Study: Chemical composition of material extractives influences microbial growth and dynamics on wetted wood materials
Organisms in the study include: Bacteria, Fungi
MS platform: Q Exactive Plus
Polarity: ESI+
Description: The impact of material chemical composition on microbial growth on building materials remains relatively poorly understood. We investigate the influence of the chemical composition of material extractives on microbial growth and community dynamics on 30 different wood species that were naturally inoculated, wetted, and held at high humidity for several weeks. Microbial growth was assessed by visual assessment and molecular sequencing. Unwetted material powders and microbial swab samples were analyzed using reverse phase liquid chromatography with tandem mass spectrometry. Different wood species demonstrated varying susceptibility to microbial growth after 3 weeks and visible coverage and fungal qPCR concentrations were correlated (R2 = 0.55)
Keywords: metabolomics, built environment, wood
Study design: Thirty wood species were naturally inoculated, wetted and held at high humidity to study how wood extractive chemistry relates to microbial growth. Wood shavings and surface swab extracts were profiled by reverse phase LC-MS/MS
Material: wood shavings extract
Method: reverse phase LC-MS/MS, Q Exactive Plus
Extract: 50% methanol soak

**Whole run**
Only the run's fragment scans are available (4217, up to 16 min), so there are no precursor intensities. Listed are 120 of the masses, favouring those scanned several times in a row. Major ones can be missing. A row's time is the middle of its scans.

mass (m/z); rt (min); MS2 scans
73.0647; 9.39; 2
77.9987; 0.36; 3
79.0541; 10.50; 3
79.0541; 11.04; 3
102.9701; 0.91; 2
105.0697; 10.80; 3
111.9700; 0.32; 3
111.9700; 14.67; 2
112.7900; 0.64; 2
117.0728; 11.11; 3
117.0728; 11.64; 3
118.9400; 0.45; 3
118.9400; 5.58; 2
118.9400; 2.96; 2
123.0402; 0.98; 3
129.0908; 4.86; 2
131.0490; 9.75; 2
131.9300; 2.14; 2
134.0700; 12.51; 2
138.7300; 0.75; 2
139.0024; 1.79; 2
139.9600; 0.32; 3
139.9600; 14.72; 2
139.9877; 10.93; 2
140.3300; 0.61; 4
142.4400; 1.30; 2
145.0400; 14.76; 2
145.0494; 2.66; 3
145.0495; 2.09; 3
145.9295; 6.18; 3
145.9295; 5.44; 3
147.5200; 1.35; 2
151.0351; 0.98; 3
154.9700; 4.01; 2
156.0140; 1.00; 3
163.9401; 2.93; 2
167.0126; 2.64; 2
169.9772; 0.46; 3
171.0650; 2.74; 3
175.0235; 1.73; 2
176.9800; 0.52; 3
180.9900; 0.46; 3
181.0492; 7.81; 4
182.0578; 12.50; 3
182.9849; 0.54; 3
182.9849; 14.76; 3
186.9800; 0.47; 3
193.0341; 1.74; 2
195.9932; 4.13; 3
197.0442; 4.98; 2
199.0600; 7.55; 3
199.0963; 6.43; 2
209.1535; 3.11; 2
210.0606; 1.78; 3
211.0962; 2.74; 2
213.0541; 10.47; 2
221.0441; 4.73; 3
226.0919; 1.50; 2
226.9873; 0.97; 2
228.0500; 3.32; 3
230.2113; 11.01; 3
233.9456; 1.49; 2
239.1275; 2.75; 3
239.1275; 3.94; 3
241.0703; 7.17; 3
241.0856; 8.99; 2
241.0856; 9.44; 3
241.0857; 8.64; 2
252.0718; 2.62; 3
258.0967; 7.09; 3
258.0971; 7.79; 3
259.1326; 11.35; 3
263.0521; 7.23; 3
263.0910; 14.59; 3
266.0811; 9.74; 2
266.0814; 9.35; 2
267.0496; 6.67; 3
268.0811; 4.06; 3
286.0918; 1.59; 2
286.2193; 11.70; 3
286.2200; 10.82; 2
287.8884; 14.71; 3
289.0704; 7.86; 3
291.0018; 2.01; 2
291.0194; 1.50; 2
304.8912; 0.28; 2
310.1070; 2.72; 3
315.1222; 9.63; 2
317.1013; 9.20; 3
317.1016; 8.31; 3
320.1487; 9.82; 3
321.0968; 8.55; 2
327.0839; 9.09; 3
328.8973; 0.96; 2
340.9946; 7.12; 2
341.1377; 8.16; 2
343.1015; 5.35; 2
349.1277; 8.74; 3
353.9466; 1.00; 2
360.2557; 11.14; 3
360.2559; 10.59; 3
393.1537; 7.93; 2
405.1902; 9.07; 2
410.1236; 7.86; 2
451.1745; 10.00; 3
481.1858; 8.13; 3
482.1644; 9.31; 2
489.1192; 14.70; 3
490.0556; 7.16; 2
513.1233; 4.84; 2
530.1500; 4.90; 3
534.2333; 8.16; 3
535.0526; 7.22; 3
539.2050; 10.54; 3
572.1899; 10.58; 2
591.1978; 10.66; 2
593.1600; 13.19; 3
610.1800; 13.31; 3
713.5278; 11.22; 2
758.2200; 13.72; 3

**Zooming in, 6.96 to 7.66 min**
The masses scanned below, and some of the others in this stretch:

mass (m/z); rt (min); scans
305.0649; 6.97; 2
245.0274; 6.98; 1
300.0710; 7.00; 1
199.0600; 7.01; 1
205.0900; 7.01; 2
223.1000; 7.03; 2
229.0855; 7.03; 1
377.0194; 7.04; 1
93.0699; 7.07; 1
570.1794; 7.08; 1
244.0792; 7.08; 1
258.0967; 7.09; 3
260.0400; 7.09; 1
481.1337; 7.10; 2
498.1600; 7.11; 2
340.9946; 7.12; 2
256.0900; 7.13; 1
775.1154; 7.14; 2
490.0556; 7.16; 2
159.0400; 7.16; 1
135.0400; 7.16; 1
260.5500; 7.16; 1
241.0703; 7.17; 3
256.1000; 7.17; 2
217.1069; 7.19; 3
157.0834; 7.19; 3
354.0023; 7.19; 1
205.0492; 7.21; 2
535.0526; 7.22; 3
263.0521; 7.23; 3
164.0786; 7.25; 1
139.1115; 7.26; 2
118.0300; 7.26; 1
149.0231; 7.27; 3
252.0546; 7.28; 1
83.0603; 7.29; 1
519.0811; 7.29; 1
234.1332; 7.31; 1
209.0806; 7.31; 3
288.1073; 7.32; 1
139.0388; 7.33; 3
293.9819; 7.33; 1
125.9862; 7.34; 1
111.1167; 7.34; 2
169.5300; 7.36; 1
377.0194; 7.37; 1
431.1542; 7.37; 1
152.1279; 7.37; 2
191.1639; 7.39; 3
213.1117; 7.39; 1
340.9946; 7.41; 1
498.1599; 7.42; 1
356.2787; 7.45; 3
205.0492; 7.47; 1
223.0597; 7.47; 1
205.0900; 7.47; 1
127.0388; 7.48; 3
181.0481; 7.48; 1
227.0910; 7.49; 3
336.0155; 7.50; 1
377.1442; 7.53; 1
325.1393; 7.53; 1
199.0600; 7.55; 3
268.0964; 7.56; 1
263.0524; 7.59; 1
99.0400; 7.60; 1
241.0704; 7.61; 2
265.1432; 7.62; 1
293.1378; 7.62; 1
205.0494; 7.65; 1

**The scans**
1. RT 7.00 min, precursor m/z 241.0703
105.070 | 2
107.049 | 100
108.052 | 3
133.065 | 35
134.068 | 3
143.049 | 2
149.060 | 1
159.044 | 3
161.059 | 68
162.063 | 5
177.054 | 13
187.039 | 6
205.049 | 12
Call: Tentatively Eucomic acid, O=C(O)CC(O)(Cc1ccc(O)cc1)C(=O)O (C11H12O6, [M+H]+). Likely class: Phenylpropanoic acids.
Possible structures for C11H12O6 [M+H]+ (probability): 0.62 Eucomic acid, O=C(O)CC(O)(Cc1ccc(O)cc1)C(=O)O; 0.04 2-hydroxy-2-[2-(4-hydroxyphenyl)ethyl]propanedioic acid, O=C(O)C(O)(CCc1ccc(O)cc1)C(=O)O; 0.03 O=C(O)C(Cc1ccc(O)c(CO)c1)C(=O)O; 0.31 something else
Annotated peaks: m/z 205.049 C11H9O4+; m/z 187.039 C11H7O3+; m/z 177.054 C10H9O3+; m/z 161.059 C10H9O2+; m/z 133.065 C9H9O+; m/z 107.049 C7H7O+

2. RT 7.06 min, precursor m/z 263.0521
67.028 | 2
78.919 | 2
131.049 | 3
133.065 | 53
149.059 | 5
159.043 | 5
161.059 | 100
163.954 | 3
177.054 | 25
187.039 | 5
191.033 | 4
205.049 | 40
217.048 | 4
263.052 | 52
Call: Elutes with scan 1, and together they fit one molecule, C11H12O6, as [M+H]+ there and [M+Na]+ here. The ion is then C11H12NaO6+.
Annotated peaks: m/z 263.052 precursor; m/z 217.048 C10H10NaO4+; m/z 205.049 C11H9O4+; m/z 187.039 C11H7O3+; m/z 161.059 C10H9O2+; m/z 149.059 C9H9O2+; m/z 133.065 C9H9O+

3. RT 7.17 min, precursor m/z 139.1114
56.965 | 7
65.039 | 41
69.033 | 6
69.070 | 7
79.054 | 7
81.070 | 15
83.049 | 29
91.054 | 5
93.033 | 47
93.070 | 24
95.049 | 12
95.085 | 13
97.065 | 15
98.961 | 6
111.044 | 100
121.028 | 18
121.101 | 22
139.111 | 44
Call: The ion is C9H15O+.
Annotated peaks: m/z 139.111 precursor; m/z 121.101 C9H13+; m/z 97.065 C6H9O+; m/z 95.085 C7H11+; m/z 95.049 C6H7O+; m/z 93.070 C7H9+; m/z 91.054 C7H7+; m/z 83.049 C5H7O+; m/z 81.070 C6H9+; m/z 79.054 C6H7+; m/z 69.070 C5H9+; m/z 69.033 C4H5O+; m/z 65.039 C5H5+

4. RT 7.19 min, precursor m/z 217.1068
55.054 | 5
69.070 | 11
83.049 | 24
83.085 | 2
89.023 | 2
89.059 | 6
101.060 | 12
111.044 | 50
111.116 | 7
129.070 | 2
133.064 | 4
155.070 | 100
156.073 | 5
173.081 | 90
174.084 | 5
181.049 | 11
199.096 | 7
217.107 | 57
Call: Tentatively Lactone G (AA-DEG), O=C1CCCCC(=O)OCCOCCO1 (C10H16O5, [M+H]+).
Possible structures (probability): 0.66 Lactone G (AA-DEG), O=C1CCCCC(=O)OCCOCCO1 as [M+H]+; 0.07 bis(2-hydroxyethyl) hexanedioate, O=C(CCCCC(=O)OCCO)OCCO as [M+H-H2O]+; 0.06 6-[2-(2-hydroxyethoxy)ethoxy]-6-oxohexanoic acid, O=C(O)CCCCC(=O)OCCOCCO as [M+H-H2O]+; 0.21 something else
Annotated peaks: m/z 217.107 precursor; m/z 199.096 C10H15O4+; m/z 173.081 C8H13O4+; m/z 155.070 C8H11O3+; m/z 133.064 C9H9O+; m/z 111.116 C8H15+; m/z 111.044 C6H7O2+; m/z 101.060 C5H9O2+; m/z 89.059 C4H9O2+; m/z 83.049 C5H7O+; m/z 69.070 C5H9+; m/z 55.054 C4H7+

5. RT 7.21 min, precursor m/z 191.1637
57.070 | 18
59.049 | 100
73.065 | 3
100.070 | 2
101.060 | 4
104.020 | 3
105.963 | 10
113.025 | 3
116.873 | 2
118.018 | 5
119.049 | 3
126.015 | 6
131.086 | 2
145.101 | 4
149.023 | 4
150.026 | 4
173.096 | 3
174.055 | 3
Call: Likely formula C10H22O3 ([M+H]+, ion C10H23O3+). Likely class: Organooxygen compounds.
Possible structures for C10H22O3 [M+H]+ (probability): 0.20 1-(1-butoxypropan-2-yloxy)propan-2-ol, CCCCOCC(C)OCC(C)O; 0.04 2-(2-butoxypropoxy)propan-1-ol, CCCCOC(C)COC(C)CO; 0.76 something else
Annotated peaks: m/z 101.060 C5H9O2+; m/z 59.049 C3H7O+; m/z 57.070 C4H9+

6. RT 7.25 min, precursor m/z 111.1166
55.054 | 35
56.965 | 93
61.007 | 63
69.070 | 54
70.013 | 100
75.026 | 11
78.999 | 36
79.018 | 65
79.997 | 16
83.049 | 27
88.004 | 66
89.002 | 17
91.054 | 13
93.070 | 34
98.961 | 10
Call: Best ion formula, uncertain: C8H15+. Possibly formed in the source. Much of the strong signal is not assigned to this ion.

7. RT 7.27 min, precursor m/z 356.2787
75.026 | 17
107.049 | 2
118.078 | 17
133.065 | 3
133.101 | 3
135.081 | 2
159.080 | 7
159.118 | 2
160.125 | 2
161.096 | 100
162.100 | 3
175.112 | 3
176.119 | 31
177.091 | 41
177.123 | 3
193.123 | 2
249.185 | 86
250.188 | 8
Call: Tentatively 1,4-bis(2-tert-butylperoxypropan-2-yl)benzene, CC(C)(C)OOC(C)(C)c1ccc(C(C)(C)OOC(C)(C)C)cc1 (C20H34O4, [M+NH4]+).
Possible structures for C20H34O4 [M+NH4]+ (probability): 0.57 1,4-bis(2-tert-butylperoxypropan-2-yl)benzene, CC(C)(C)OOC(C)(C)c1ccc(C(C)(C)OOC(C)(C)C)cc1; 0.43 something else
Annotated peaks: m/z 177.091 C11H13O2+; m/z 161.096 C11H13O+; m/z 159.080 C11H11O+

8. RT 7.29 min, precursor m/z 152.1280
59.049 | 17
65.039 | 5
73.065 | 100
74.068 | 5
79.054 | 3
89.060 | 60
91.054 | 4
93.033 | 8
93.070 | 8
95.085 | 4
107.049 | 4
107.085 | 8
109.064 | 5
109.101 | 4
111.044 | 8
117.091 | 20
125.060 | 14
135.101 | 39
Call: Tentatively 2-(2-Ethoxyethoxy)ethanol, CCOCCOCCO (C6H14O3, [M+NH4]+). Likely class: Organooxygen compounds.
Possible structures for C6H14O3 [M+NH4]+ (probability): 0.50 2-(2-Ethoxyethoxy)ethanol, CCOCCOCCO; 0.50 something else
Annotated peaks: m/z 135.101 C6H15O3+; m/z 117.091 C6H13O2+; m/z 89.060 C4H9O2+; m/z 73.065 C4H9O+; m/z 65.039 C5H5+; m/z 59.049 C3H7O+

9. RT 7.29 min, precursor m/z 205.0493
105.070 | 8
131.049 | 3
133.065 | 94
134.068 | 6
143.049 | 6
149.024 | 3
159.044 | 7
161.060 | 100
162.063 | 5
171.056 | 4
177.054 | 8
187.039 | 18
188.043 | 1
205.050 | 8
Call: This mass peaks at the same time as that of scan 1, and the two masses fit one molecule, C11H12O6, as [M+H]+ there and [M+H-2H2O]+ here. That would make the ion C11H9O4+.
Annotated peaks: m/z 205.050 precursor; m/z 187.039 C11H7O3+; m/z 177.054 C10H9O3+; m/z 161.060 C10H9O2+; m/z 159.044 C10H7O2+; m/z 143.049 C10H7O+; m/z 133.065 C9H9O+; m/z 105.070 C8H9+

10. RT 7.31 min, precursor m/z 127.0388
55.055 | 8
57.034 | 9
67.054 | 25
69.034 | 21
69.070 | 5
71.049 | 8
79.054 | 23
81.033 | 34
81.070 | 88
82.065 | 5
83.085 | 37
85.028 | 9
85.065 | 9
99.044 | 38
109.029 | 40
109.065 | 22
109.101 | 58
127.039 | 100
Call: Best ion formula, uncertain: C6H7O3+.

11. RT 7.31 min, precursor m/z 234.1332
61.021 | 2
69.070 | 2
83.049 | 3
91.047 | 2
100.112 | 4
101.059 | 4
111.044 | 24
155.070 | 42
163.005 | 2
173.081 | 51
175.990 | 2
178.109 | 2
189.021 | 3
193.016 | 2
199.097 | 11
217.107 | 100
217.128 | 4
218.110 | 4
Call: [M+NH4]+ of C10H16O5, probably Lactone G (AA-DEG), O=C1CCCCC(=O)OCCOCCO1.
Possible structures for C10H16O5 [M+NH4]+ (probability): 0.84 Lactone G (AA-DEG), O=C1CCCCC(=O)OCCOCCO1; 0.16 something else
Annotated peaks: m/z 217.107 C10H17O5+; m/z 199.097 C10H15O4+; m/z 173.081 C8H13O4+; m/z 155.070 C8H11O3+; m/z 111.044 C6H7O2+

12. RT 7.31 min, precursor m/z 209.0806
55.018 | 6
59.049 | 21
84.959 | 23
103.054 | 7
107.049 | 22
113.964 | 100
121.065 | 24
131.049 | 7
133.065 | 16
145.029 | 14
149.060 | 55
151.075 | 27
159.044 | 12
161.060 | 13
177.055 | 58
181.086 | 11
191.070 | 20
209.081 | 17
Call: The ion is C11H13O4+. Possibly formed in the source.
Annotated peaks: m/z 209.081 precursor; m/z 191.070 C11H11O3+; m/z 181.086 C10H13O3+; m/z 177.055 C10H9O3+; m/z 161.060 C10H9O2+; m/z 159.044 C10H7O2+; m/z 151.075 C9H11O2+; m/z 149.060 C9H9O2+; m/z 145.029 C9H5O2+; m/z 133.065 C9H9O+; m/z 131.049 C9H7O+; m/z 121.065 C8H9O+; m/z 107.049 C7H7O+; m/z 103.054 C8H7+; m/z 59.049 C3H7O+; m/z 55.018 C3H3O+

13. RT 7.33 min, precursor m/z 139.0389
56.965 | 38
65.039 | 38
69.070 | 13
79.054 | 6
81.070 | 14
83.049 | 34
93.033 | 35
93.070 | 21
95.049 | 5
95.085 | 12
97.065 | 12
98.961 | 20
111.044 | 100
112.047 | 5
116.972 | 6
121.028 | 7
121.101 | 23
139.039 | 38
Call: Tentatively 3,4-Dihydroxybenzaldehyde, O=Cc1ccc(O)c(O)c1 (C7H6O3, [M+H]+).
Possible structures for C7H6O3 [M+H]+ (probability): 0.60 3,4-Dihydroxybenzaldehyde, O=Cc1ccc(O)c(O)c1; 0.06 2,3-Dihydroxybenzaldehyde, O=Cc1cccc(O)c1O; 0.04 2,5-Dihydroxybenzaldehyde, O=Cc1cc(O)ccc1O; 0.30 something else
Annotated peaks: m/z 139.039 precursor; m/z 121.028 C7H5O2+; m/z 111.044 C6H7O2+; m/z 95.049 C6H7O+; m/z 93.033 C6H5O+; m/z 83.049 C5H7O+; m/z 65.039 C5H5+

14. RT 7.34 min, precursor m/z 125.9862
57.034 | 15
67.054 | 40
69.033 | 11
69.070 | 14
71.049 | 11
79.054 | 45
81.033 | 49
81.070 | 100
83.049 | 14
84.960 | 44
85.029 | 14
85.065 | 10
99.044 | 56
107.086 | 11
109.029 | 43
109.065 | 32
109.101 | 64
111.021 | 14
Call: Probably not a sample metabolite as such: calcium adduct ion, CaC3H4NO2+. A better scan would help confirm this.

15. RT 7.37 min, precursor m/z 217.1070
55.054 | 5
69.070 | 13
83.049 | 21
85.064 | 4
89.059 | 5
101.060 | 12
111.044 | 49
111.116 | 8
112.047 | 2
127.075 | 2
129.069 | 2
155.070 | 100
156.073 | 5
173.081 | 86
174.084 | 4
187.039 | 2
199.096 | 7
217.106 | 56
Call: Tentatively Lactone G (AA-DEG), O=C1CCCCC(=O)OCCOCCO1 (C10H16O5, [M+H]+).
Possible structures (probability): 0.66 Lactone G (AA-DEG), O=C1CCCCC(=O)OCCOCCO1 as [M+H]+; 0.07 bis(2-hydroxyethyl) hexanedioate, O=C(CCCCC(=O)OCCO)OCCO as [M+H-H2O]+; 0.06 6-[2-(2-hydroxyethoxy)ethoxy]-6-oxohexanoic acid, O=C(O)CCCCC(=O)OCCOCCO as [M+H-H2O]+; 0.21 something else
Annotated peaks: m/z 217.106 precursor; m/z 199.096 C10H15O4+; m/z 173.081 C8H13O4+; m/z 155.070 C8H11O3+; m/z 111.116 C8H15+; m/z 111.044 C6H7O2+; m/z 101.060 C5H9O2+; m/z 89.059 C4H9O2+; m/z 83.049 C5H7O+; m/z 69.070 C5H9+; m/z 55.054 C4H7+

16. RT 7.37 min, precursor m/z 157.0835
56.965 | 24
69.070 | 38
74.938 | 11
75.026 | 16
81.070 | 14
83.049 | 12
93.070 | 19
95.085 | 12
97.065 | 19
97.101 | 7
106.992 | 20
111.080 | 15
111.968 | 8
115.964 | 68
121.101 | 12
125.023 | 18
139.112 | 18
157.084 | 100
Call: Best ion formula, uncertain: C6H14NaO3+. This ion alone may not settle the call. Much of the strong signal is not assigned to this ion.

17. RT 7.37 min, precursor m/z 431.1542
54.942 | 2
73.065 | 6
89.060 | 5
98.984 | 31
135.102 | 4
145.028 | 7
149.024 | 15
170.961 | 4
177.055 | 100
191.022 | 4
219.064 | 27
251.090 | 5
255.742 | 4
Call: Likely formula C19H26O11 ([M+H]+, ion C19H27O11+).
Possible structures for C19H26O11 [M+H]+ (probability): 0.24 Regaloside F, COc1cc(C=CC(=O)OCC(O)COC2OC(CO)C(O)C(O)C2O)ccc1O; 0.03 COc1cc(C=CC(=O)OCC(CO)OC2OC(CO)C(O)C(O)C2O)ccc1O; 0.73 something else
Annotated peaks: m/z 251.090 C13H15O5+; m/z 219.064 C12H11O4+; m/z 177.055 C10H9O3+; m/z 149.024 C8H5O3+; m/z 145.028 C9H5O2+; m/z 135.102 C6H15O3+; m/z 89.060 C4H9O2+; m/z 73.065 C4H9O+

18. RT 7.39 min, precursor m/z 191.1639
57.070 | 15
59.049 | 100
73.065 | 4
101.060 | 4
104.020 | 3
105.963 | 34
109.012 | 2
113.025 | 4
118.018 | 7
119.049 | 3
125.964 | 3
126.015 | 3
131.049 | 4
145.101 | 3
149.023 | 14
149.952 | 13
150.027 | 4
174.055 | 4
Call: Likely formula C10H22O3 ([M+H]+, ion C10H23O3+). Likely class: Organooxygen compounds.
Possible structures for C10H22O3 [M+H]+ (probability): 0.20 1-(1-butoxypropan-2-yloxy)propan-2-ol, CCCCOCC(C)OCC(C)O; 0.04 2-(2-butoxypropoxy)propan-1-ol, CCCCOC(C)COC(C)CO; 0.76 something else
Annotated peaks: m/z 101.060 C5H9O2+; m/z 59.049 C3H7O+; m/z 57.070 C4H9+

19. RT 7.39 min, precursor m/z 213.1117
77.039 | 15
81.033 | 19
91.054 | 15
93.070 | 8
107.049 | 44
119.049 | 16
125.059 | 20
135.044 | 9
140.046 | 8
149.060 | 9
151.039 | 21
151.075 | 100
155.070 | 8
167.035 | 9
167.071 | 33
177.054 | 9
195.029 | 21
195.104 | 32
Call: Likely formula C11H16O4 ([M+H]+, ion C11H17O4+).
Annotated peaks: m/z 167.071 C9H11O3+; m/z 155.070 C8H11O3+; m/z 151.075 C9H11O2+; m/z 151.039 C8H7O3+; m/z 149.060 C9H9O2+; m/z 135.044 C8H7O2+; m/z 125.059 C7H9O2+; m/z 119.049 C8H7O+; m/z 107.049 C7H7O+; m/z 93.070 C7H9+; m/z 91.054 C7H7+; m/z 81.033 C5H5O+; m/z 77.039 C6H5+

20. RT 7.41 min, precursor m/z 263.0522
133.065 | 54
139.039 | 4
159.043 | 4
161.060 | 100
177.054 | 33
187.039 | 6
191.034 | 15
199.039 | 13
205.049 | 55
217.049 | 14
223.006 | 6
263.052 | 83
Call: This mass peaks at the same time as that of scan 1, and the two masses fit one molecule, C11H12O6, as [M+H]+ there and [M+Na]+ here. The ion is then C11H12NaO6+.
Annotated peaks: m/z 263.052 precursor; m/z 217.049 C10H10NaO4+; m/z 191.034 C10H7O4+; m/z 187.039 C11H7O3+; m/z 177.054 C10H9O3+; m/z 161.060 C10H9O2+; m/z 133.065 C9H9O+

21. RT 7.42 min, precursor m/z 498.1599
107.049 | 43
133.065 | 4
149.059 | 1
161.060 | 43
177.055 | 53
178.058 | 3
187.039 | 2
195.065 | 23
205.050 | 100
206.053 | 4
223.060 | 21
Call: Tentatively Eucomic acid, O=C(O)CC(O)(Cc1ccc(O)cc1)C(=O)O (C11H12O6, [2M+NH4]+). This ion alone may not settle the call.
Annotated peaks: m/z 223.060 C11H11O5+; m/z 205.050 C11H9O4+; m/z 195.065 C10H11O4+; m/z 177.055 C10H9O3+; m/z 161.060 C10H9O2+; m/z 133.065 C9H9O+; m/z 107.049 C7H7O+

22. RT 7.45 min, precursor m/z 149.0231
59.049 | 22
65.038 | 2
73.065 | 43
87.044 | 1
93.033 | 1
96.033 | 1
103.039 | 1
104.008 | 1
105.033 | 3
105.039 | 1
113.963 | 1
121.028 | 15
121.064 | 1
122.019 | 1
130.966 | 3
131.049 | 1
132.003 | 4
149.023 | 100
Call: Best ion formula, uncertain: C8H5O3+. A better scan would help confirm this.

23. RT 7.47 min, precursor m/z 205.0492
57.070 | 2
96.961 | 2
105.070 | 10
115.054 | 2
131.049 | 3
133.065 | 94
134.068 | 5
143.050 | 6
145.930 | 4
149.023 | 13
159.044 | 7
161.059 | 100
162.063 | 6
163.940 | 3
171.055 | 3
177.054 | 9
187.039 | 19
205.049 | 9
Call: Comes out with scan 21, and together they fit one molecule, C11H12O6, as [2M+NH4]+ there and [M+H-2H2O]+ here. So this ion is probably C11H9O4+.
Annotated peaks: m/z 205.049 precursor; m/z 187.039 C11H7O3+; m/z 177.054 C10H9O3+; m/z 161.059 C10H9O2+; m/z 159.044 C10H7O2+; m/z 149.023 C8H5O3+; m/z 143.050 C10H7O+; m/z 133.065 C9H9O+; m/z 105.070 C8H9+

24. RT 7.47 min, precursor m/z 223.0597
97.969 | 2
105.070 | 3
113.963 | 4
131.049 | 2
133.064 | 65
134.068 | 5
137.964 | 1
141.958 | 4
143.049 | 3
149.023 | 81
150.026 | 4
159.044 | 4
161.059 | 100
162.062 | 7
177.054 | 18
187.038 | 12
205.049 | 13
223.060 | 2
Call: Likely formula C11H10O5 ([M+H]+, ion C11H11O5+).
Possible structures for C11H10O5 [M+H]+ (probability): 0.18 2-Succinylbenzoate, O=C(O)CCC(=O)c1ccccc1C(=O)O; 0.82 something else
Annotated peaks: m/z 223.060 precursor; m/z 205.049 C11H9O4+; m/z 187.038 C11H7O3+; m/z 177.054 C10H9O3+; m/z 161.059 C10H9O2+; m/z 149.023 C8H5O3+; m/z 133.064 C9H9O+

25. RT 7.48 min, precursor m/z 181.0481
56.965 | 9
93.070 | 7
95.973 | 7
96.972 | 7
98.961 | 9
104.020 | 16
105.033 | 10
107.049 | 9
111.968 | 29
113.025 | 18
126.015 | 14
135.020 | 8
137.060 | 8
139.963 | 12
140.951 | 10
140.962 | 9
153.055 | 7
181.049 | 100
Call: Likely formula C9H8O4 ([M+H]+, ion C9H9O4+).

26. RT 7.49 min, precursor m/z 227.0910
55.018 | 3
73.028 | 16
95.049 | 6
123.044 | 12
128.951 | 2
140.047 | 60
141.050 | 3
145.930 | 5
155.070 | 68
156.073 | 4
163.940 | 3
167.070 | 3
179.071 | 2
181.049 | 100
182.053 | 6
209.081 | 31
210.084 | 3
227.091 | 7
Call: [M+H]+ of C11H14O5, probably COc1cc(C(=O)CCO)cc(OC)c1O. Likely class: Organooxygen compounds.
Possible structures for C11H14O5 [M+H]+ (probability): 0.73 COc1cc(C(=O)CCO)cc(OC)c1O; 0.27 something else
Annotated peaks: m/z 227.091 precursor; m/z 209.081 C11H13O4+; m/z 181.049 C9H9O4+; m/z 155.070 C8H11O3+; m/z 123.044 C7H7O2+; m/z 95.049 C6H7O+; m/z 73.028 C3H5O2+

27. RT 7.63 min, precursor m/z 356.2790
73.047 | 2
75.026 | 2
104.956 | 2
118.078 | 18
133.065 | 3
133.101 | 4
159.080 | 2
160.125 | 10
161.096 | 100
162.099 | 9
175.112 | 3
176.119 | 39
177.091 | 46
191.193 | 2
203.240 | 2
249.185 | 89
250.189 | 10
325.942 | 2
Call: Tentatively 1,4-bis(2-tert-butylperoxypropan-2-yl)benzene, CC(C)(C)OOC(C)(C)c1ccc(C(C)(C)OOC(C)(C)C)cc1 (C20H34O4, [M+NH4]+).
Possible structures for C20H34O4 [M+NH4]+ (probability): 0.57 1,4-bis(2-tert-butylperoxypropan-2-yl)benzene, CC(C)(C)OOC(C)(C)c1ccc(C(C)(C)OOC(C)(C)C)cc1; 0.43 something else
Annotated peaks: m/z 177.091 C11H13O2+; m/z 161.096 C11H13O+

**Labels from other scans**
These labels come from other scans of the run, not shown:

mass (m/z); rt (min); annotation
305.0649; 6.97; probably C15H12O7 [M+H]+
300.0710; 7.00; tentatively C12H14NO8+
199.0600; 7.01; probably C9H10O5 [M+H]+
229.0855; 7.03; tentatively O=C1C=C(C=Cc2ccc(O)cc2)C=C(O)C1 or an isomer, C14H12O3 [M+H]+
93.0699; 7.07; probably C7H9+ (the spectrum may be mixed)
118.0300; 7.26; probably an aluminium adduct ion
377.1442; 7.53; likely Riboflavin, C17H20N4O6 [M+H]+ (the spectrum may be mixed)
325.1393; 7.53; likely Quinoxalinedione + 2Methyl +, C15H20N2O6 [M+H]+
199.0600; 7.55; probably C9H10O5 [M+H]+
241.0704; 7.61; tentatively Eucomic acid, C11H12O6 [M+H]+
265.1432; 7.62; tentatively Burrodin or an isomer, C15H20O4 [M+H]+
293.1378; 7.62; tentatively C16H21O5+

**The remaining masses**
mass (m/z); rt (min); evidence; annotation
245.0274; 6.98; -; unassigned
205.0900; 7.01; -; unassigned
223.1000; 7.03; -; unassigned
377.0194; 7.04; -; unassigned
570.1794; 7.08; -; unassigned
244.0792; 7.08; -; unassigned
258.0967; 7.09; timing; probably [M+NH4]+ of the molecule that gives 241.0703 (tentatively Eucomic acid)
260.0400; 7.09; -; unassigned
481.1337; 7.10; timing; probably [2M+H]+ of the molecule that gives 241.0703 (tentatively Eucomic acid)
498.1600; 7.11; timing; probably [2M+NH4]+ of the molecule that gives 241.0703 (tentatively Eucomic acid)
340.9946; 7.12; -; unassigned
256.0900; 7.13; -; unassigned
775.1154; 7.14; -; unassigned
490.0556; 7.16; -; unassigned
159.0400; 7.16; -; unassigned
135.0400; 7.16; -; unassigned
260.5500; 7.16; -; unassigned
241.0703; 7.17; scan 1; tentatively Eucomic acid, C11H12O6 [M+H]+
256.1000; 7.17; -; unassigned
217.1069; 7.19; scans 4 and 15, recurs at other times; tentatively Lactone G (AA-DEG), C10H16O5 [M+H]+, usually a lab contaminant (perhaps background, or a peak's tail)
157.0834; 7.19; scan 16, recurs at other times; tentatively C6H14NaO3+ (the spectrum may be mixed) (perhaps background, or a peak's tail)
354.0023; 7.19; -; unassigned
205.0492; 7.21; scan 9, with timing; probably [M+H-2H2O]+ of the molecule that gives 241.0703 (tentatively Eucomic acid)
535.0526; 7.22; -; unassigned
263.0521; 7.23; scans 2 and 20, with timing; probably [M+Na]+ of the molecule that gives 241.0703 (tentatively Eucomic acid)
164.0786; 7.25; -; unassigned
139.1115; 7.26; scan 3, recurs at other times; C9H15O+ (perhaps background, or a peak's tail)
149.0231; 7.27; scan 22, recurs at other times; tentatively C8H5O3+ (perhaps background, or a peak's tail)
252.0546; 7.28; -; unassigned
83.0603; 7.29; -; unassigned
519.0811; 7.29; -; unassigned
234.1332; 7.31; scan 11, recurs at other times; likely Lactone G (AA-DEG), C10H16O5 [M+NH4]+, usually a lab contaminant (perhaps background, or a peak's tail)
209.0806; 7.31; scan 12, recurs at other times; C11H13O4+ (perhaps background, or a peak's tail)
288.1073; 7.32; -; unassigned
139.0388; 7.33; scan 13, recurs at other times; tentatively 3,4-Dihydroxybenzaldehyde, C7H6O3 [M+H]+ (perhaps background, or a peak's tail)
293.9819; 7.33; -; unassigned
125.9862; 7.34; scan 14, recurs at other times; probably a calcium adduct ion (perhaps background, or a peak's tail)
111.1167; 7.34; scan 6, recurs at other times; tentatively C8H15+ (the spectrum may be mixed) (perhaps background, or a peak's tail)
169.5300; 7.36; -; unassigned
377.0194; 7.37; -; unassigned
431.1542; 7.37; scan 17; probably C19H26O11 [M+H]+
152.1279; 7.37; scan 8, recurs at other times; tentatively 2-(2-Ethoxyethoxy)ethanol, C6H14O3 [M+NH4]+, usually a lab contaminant (perhaps background, or a peak's tail)
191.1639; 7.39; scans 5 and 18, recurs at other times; probably C10H22O3 [M+H]+ (perhaps background, or a peak's tail)
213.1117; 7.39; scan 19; probably C11H16O4 [M+H]+
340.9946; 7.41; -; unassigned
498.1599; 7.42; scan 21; tentatively Eucomic acid, C11H12O6 [2M+NH4]+
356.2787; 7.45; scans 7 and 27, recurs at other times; tentatively 1,4-bis(2-tert-butylperoxypropan-2-yl)benzene, C20H34O4 [M+NH4]+, usually a lab contaminant (perhaps background, or a peak's tail)
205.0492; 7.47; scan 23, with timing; probably [M+H-2H2O]+ of the molecule that gives 498.1599 (tentatively Eucomic acid)
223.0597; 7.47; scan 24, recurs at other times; probably C11H10O5 [M+H]+ (perhaps background, or a peak's tail)
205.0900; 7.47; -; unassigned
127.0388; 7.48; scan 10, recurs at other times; tentatively C6H7O3+ (perhaps background, or a peak's tail)
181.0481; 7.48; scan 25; probably C9H8O4 [M+H]+
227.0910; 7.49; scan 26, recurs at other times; likely COc1cc(C(=O)CCO)cc(OC)c1O, C11H14O5 [M+H]+ (perhaps background, or a peak's tail)
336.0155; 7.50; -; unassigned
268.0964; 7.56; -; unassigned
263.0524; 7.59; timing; probably [M+Na]+ of the molecule that gives 241.0704 (tentatively Eucomic acid)
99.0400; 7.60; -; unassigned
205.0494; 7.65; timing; probably [M+H-2H2O]+ of the molecule that gives 241.0704 (tentatively Eucomic acid)

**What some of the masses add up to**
- At 7.17 min, 6 masses probably come from one molecule, tentatively Eucomic acid (C11H12O6): 241.0703 [M+H]+, 263.0521 [M+Na]+, 258.0967 [M+NH4]+, 205.0492 [M+H-2H2O]+, 481.1337 [2M+H]+ and 498.1600 [2M+NH4]+.
- At 7.42 min, 2 masses probably come from one molecule, tentatively Eucomic acid (C11H12O6): 498.1599 [2M+NH4]+ and 205.0492 [M+H-2H2O]+.
- At 7.61 min, 3 masses probably come from one molecule, tentatively Eucomic acid (C11H12O6): 241.0704 [M+H]+, 263.0524 [M+Na]+ and 205.0494 [M+H-2H2O]+.